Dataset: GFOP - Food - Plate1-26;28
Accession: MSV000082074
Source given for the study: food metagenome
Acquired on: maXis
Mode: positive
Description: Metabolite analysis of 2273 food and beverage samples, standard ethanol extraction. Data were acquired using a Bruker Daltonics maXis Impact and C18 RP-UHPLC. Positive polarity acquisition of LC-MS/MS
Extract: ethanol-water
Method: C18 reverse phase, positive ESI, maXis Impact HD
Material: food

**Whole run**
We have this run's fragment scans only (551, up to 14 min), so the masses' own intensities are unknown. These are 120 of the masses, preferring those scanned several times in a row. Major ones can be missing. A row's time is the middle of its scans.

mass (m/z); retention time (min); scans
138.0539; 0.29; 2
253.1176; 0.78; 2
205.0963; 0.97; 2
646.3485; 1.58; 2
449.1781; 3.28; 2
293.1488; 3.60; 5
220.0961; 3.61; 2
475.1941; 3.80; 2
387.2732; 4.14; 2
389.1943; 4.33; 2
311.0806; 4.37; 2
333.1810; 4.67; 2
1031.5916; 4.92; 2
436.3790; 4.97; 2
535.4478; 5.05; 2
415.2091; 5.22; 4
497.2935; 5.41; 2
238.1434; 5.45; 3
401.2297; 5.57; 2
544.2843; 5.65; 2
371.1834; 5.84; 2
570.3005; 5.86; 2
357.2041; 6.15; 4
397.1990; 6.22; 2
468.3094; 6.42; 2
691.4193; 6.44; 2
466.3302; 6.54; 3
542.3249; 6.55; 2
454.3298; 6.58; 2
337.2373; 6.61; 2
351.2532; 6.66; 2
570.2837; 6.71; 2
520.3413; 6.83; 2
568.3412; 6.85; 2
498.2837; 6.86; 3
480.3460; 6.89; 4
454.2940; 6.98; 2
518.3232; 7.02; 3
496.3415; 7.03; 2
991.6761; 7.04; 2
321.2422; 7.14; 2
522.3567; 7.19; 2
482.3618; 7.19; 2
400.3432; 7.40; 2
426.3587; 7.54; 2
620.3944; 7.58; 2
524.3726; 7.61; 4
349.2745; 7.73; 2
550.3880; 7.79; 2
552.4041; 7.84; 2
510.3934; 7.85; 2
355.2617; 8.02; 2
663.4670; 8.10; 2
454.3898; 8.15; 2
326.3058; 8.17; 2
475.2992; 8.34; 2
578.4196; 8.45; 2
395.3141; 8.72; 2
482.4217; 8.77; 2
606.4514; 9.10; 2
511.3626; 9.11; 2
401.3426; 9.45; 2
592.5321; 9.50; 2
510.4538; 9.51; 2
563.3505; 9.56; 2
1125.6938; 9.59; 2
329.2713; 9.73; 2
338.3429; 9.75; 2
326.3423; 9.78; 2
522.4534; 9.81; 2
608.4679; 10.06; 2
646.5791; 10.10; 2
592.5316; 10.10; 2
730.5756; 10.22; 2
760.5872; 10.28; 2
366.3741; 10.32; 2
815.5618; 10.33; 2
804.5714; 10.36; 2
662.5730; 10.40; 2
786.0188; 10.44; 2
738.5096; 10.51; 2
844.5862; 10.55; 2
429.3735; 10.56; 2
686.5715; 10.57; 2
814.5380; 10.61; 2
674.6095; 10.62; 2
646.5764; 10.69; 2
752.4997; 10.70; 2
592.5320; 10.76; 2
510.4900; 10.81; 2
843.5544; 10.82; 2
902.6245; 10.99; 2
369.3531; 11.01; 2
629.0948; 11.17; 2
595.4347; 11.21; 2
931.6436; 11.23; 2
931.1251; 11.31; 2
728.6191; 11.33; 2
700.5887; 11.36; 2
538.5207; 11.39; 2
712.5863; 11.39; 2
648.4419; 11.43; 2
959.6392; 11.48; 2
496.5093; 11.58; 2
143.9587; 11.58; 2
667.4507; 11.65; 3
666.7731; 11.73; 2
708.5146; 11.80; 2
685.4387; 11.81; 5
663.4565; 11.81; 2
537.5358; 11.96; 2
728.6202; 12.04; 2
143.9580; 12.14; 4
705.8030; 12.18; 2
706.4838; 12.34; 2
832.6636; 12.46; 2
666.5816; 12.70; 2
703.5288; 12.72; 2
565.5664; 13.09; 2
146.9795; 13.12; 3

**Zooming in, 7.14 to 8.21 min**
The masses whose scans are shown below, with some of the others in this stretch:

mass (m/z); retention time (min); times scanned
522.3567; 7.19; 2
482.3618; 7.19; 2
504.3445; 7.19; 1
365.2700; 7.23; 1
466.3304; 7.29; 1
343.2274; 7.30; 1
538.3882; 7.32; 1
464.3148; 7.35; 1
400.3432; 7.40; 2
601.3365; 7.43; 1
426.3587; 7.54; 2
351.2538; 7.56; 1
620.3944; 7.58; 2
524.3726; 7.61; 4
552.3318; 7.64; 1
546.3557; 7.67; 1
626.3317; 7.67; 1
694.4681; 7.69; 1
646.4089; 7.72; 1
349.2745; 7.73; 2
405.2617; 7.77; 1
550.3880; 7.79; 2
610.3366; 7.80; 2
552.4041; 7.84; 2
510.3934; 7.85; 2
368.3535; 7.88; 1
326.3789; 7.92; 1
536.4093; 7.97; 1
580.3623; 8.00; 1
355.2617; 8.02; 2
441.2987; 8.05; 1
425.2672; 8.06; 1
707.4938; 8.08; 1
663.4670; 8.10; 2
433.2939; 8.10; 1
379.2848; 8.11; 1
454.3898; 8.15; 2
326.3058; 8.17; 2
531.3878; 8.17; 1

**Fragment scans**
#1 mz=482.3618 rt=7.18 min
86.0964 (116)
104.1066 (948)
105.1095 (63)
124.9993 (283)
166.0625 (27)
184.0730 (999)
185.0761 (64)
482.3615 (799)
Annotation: Likely the lipid LPC O-16:0 (C24H52NO6P, [M+H]+). Confidence 0.74.
Annotated peaks: 86.0964 C5H12N+; 104.1066 C5H14NO+; 124.9993 C2H6O4P+; 482.3615 C24H53NO6P+ (precursor)

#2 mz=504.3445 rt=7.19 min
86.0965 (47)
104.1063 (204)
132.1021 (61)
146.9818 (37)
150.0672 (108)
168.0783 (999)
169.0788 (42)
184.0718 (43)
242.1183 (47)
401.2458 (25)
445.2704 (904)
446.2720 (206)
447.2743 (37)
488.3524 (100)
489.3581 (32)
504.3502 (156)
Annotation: Appears at about the same time as scan 1, and the two masses fit one molecule, C24H52NO6P, as [M+H]+ there and [M+Na]+ here. Likely the lipid LPC O-16:0 (C24H52NO6P, [M+Na]+). This ion alone may not settle the call. Confidence 0.70.
Annotated peaks: 86.0965 C5H12N+; 104.1063 C5H14NO+; 132.1021 C6H14NO2+

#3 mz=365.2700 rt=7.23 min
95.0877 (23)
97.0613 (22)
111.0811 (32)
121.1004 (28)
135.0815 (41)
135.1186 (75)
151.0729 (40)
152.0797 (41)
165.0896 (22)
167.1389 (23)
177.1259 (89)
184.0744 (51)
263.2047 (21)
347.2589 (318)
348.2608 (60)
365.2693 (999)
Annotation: Best ion formula, uncertain: C22H37O4+. Confidence 0.76.
Annotated peaks: 121.1004 C9H13+; 165.0896 C10H13O2+; 177.1259 C12H17O+; 347.2589 C22H35O3+ (loss of H2O); 365.2693 C22H37O4+ (precursor)

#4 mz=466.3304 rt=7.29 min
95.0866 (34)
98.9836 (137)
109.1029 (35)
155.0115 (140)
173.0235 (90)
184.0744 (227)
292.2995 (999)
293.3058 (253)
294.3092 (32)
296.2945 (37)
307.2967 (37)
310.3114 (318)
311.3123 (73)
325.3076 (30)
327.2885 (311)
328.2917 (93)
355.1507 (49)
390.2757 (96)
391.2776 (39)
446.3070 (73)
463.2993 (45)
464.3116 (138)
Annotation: Likely the lipid LPE O-18:1 (C23H48NO6P, [M+H]+). Confidence 0.87.
Annotated peaks: 98.9836 H4O4P+; 292.2995 C20H38N+; 327.2885 C20H39O3+; 390.2757 C20H41NO4P+ (loss of C3H8O2)

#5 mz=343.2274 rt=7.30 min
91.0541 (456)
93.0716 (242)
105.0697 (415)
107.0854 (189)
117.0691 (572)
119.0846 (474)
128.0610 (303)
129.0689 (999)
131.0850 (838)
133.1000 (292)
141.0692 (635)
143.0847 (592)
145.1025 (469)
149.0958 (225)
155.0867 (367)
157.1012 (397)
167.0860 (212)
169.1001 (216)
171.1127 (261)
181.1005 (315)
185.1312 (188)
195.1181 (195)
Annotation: Ion formula C22H31O3+; adduct and structure open. Confidence 1.00.
Annotated peaks: 91.0541 C7H7+; 105.0697 C8H9+; 107.0854 C8H11+; 117.0691 C9H9+; 119.0846 C9H11+; 128.0610 C10H8+•; 129.0689 C10H9+; 131.0850 C10H11+; 133.1000 C10H13+; 141.0692 C11H9+; 143.0847 C11H11+; 149.0958 C10H13O+; 157.1012 C12H13+; 169.1001 C13H13+; 181.1005 C14H13+; 185.1312 C14H17+

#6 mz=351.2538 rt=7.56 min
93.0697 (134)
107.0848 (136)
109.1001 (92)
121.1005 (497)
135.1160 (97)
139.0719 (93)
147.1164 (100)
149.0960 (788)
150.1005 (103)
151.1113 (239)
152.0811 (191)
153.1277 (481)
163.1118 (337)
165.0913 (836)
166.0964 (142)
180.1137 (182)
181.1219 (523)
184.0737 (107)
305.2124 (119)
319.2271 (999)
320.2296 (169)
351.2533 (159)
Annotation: Likely formula C21H34O4 ([M+H]+, ion C21H35O4+). Confidence 0.72.
Annotated peaks: 93.0697 C7H9+; 107.0848 C8H11+; 109.1001 C8H13+; 121.1005 C9H13+; 135.1160 C10H15+; 147.1164 C11H15+; 149.0960 C10H13O+; 151.1113 C10H15O+; 153.1277 C10H17O+; 163.1118 C11H15O+; 165.0913 C10H13O2+; 180.1137 C11H16O2+•; 181.1219 C11H17O2+; 319.2271 C20H31O3+ (loss of CH4O); 351.2533 C21H35O4+ (precursor)

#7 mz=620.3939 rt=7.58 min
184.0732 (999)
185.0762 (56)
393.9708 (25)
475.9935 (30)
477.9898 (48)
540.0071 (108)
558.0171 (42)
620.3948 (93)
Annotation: Best ion formula, uncertain: C31H59NO9P+.

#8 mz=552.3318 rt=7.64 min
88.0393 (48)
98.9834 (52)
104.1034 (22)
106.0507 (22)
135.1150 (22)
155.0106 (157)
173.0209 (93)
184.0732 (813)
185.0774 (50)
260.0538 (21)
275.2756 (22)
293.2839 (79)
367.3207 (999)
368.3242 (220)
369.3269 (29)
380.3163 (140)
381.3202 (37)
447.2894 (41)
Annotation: A weak lead: LPS 20:1, C26H50NO9P, [M+H]+. Confidence 0.62.
Annotated peaks: 88.0393 C3H6NO2+; 98.9834 H4O4P+; 155.0106 C3H8O5P+; 173.0209 C3H10O6P+; 293.2839 C20H37O+; 367.3207 C23H43O3+; 380.3163 C23H42NO3+

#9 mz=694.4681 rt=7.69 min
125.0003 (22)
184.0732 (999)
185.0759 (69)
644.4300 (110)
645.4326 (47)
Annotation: Ion formula C35H69NO10P+; adduct and structure open. Confidence 0.99. Likely class: Glycerophospholipids.
Annotated peaks: 644.4300 C34H63NO8P+

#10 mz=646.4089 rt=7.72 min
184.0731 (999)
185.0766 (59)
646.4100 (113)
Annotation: Best ion formula, uncertain: C33H61NO9P+.

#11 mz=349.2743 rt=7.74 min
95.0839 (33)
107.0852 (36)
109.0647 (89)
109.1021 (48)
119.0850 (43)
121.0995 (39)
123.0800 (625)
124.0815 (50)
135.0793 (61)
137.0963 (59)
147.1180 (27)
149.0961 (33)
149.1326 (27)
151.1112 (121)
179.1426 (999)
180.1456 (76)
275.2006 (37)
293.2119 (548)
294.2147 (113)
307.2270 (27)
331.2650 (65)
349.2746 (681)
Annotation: Ion formula C22H37O3+; adduct and structure open. Confidence 0.99.
Annotated peaks: 109.0647 C7H9O+; 119.0850 C9H11+; 123.0800 C8H11O+; 135.0793 C9H11O+; 137.0963 C9H13O+; 151.1112 C10H15O+; 179.1426 C12H19O+; 293.2119 C18H29O3+ (loss of C4H8); 349.2746 C22H37O3+ (precursor)

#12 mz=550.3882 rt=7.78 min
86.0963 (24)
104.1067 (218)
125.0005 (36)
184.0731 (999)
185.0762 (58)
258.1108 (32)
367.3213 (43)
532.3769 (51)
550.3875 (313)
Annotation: LPC 20:1, C28H56NO7P, [M+H]+; lysophosphatidylcholine by its class-specific fragments. The chain is known only by its carbons and double bonds.
Annotated peaks: 104.1067 C5H14NO+; 367.3213 C23H43O3+; 532.3769 C28H55NO6P+ (loss of H2O); 550.3875 C28H57NO7P+ (precursor)

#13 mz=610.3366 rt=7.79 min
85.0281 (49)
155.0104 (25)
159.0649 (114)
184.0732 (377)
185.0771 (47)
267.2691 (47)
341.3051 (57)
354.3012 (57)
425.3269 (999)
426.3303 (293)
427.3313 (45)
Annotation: A weak lead: PS 22:1;O, C28H52NO11P, [M+H]+. Confidence 0.92.
Annotated peaks: 85.0281 C4H5O2+; 159.0649 C7H11O4+; 341.3051 C21H41O3+; 354.3012 C21H40NO3+; 425.3269 C25H45O5+

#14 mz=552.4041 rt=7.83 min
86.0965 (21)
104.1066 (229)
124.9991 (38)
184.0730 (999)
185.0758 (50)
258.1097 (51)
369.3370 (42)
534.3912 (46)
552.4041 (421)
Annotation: Fragments are those of a lysophosphatidylcholine. Mass fits LPC 20:0, C28H58NO7P, as [M+H]+. The spectrum gives chain length, not branching or attachment site.
Annotated peaks: 104.1066 C5H14NO+; 258.1097 C8H21NO6P+; 369.3370 C23H45O3+; 534.3912 C28H57NO6P+ (loss of H2O); 552.4041 C28H59NO7P+ (precursor)

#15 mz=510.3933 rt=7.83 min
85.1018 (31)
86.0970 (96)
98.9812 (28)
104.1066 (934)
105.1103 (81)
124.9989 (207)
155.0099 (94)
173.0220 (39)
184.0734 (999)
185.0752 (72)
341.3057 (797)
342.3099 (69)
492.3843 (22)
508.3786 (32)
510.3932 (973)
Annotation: Likely the lipid LPC O-18:0 (C26H56NO6P, [M+H]+). Confidence 0.74.
Annotated peaks: 86.0970 C5H12N+; 104.1066 C5H14NO+; 124.9989 C2H6O4P+; 155.0099 C3H8O5P+; 341.3057 C21H41O3+; 510.3932 C26H57NO6P+ (precursor)

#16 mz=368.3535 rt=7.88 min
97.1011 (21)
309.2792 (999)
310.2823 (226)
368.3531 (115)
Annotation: A weak lead: FA 18:1 ester of choline, C23H46NO2, [M]+. Confidence 0.64.
Annotated peaks: 309.2792 C20H37O2+ (loss of C3H9N); 368.3531 C23H46NO2+ (precursor)

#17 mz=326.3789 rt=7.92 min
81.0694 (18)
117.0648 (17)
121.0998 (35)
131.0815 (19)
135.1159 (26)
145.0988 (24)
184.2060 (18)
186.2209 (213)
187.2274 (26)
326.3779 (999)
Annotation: Tentatively Didecyl-dimethylammonium, CCCCCCCCCC[N+](C)(C)CCCCCCCCCC or a related isomer (C22H48N, [M]+). Confidence 0.55.
Annotated peaks: 184.2060 C12H26N+; 186.2209 C12H28N+; 326.3779 C22H48N+ (precursor)

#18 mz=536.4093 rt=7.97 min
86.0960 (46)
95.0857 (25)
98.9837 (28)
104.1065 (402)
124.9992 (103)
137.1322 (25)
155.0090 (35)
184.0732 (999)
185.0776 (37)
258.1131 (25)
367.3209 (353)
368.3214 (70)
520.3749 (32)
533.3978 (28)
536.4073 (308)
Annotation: A weak lead: LPC O-20:1, C28H58NO6P, [M+H]+. Confidence 0.92.
Annotated peaks: 86.0960 C5H12N+; 104.1065 C5H14NO+; 124.9992 C2H6O4P+; 367.3209 C23H43O3+; 536.4073 C28H59NO6P+ (precursor)

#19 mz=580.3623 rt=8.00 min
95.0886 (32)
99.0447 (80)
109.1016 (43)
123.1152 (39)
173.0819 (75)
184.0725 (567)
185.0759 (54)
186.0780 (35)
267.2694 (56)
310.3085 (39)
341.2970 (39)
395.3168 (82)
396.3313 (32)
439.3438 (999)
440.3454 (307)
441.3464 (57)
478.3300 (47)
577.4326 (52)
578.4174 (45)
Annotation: Ion formula C28H55NO9P+; adduct and structure open.

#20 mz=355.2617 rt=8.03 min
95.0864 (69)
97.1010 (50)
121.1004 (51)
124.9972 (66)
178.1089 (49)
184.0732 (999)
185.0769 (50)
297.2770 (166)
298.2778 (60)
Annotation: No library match. Formula candidates: C19H35N2O4+ 0.09. Low-mass fragments fit 121.1004 C9H13+.

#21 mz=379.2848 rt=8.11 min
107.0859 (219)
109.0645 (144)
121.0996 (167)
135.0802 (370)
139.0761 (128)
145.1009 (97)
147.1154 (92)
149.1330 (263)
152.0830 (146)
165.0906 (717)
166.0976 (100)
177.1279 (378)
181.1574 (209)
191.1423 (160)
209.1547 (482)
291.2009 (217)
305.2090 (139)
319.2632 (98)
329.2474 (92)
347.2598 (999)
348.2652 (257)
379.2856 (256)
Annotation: Ion formula C23H39O4+; adduct and structure open.

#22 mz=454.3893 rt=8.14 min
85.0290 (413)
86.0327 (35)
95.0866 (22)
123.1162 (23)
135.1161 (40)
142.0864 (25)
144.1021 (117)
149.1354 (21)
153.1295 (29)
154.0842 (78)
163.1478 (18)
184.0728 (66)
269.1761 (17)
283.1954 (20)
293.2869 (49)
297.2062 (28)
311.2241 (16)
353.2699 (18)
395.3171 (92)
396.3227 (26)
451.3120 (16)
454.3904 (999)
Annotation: Fragments are those of a acylcarnitine. Mass fits CAR 20:1, C27H51NO4, as [M+H]+.
Annotated peaks: 85.0290 C4H5O2+; 123.1162 C9H15+; 135.1161 C10H15+; 142.0864 C7H12NO2+; 144.1021 C7H14NO2+; 163.1478 C12H19+; 297.2062 C17H29O4+; 454.3904 C27H52NO4+ (precursor)

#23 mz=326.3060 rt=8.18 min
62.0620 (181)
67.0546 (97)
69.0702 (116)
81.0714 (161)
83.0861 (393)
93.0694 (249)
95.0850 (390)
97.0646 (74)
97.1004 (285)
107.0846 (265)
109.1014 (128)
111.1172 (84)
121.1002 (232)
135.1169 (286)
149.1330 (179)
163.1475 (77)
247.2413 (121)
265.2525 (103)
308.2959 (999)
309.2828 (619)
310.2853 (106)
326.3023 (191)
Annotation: Ion formula C20H40NO2+; adduct and structure open. Confidence 1.00. Likely class: Organonitrogen compounds.
Annotated peaks: 67.0546 C5H7+; 69.0702 C5H9+; 83.0861 C6H11+; 93.0694 C7H9+; 95.0850 C7H11+; 97.0646 C6H9O+; 97.1004 C7H13+; 107.0846 C8H11+; 109.1014 C8H13+; 111.1172 C8H15+; 121.1002 C9H13+; 135.1169 C10H15+; 163.1475 C12H19+; 247.2413 C18H31+; 265.2525 C18H33O+ (loss of C2H7NO); 326.3023 C20H40NO2+ (precursor)

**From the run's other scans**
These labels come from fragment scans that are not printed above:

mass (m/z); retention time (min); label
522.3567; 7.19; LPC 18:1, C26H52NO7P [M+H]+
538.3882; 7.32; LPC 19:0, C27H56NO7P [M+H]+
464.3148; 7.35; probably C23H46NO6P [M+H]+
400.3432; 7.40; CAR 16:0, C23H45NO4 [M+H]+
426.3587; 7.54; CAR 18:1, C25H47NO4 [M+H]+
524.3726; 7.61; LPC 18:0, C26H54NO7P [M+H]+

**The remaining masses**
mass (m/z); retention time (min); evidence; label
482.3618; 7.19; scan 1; likely LPC O-16:0, C24H52NO6P [M+H]+
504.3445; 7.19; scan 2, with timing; probably [M+Na]+ of the molecule that gives 482.3618 (likely LPC O-16:0)
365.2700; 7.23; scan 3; tentatively C22H37O4+
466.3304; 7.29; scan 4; likely LPE O-18:1, C23H48NO6P [M+H]+
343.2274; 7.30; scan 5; C22H31O3+
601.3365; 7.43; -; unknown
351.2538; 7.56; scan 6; probably C21H34O4 [M+H]+
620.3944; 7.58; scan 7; tentatively C31H59NO9P+
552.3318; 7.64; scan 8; tentatively LPS 20:1, C26H50NO9P [M+H]+
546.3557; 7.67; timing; probably [M+Na]+ of the molecule that gives 524.3726 (LPC 18:0)
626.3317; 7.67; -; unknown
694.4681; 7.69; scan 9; C35H69NO10P+
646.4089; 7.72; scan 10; tentatively C33H61NO9P+
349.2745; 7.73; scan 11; C22H37O3+
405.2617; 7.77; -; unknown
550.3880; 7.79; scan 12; LPC 20:1, C28H56NO7P [M+H]+
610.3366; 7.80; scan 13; tentatively PS 22:1;O, C28H52NO11P [M+H]+
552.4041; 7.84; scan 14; LPC 20:0, C28H58NO7P [M+H]+
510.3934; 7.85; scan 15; likely LPC O-18:0, C26H56NO6P [M+H]+
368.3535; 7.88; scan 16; tentatively FA 18:1 ester of choline, C23H46NO2 [M]+
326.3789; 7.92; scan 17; tentatively Didecyl-dimethylammonium or an isomer, C22H48N [M]+, usually a lab contaminant
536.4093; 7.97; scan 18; tentatively LPC O-20:1, C28H58NO6P [M+H]+
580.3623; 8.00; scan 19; probably C28H55NO9P+
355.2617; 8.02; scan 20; unknown
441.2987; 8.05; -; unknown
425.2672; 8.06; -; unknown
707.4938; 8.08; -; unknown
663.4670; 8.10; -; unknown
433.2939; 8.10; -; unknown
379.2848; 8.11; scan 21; probably C23H39O4+
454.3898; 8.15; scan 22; CAR 20:1, C27H51NO4 [M+H]+
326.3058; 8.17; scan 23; C20H40NO2+
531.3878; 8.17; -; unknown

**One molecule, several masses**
- At 7.19 min, 2 masses probably come from one molecule, likely LPC O-16:0 (C24H52NO6P): 482.3618 [M+H]+ and 504.3445 [M+Na]+.
- At 7.61 min, 2 masses probably come from one molecule, LPC 18:0 (C26H54NO7P): 524.3726 [M+H]+ and 546.3557 [M+Na]+.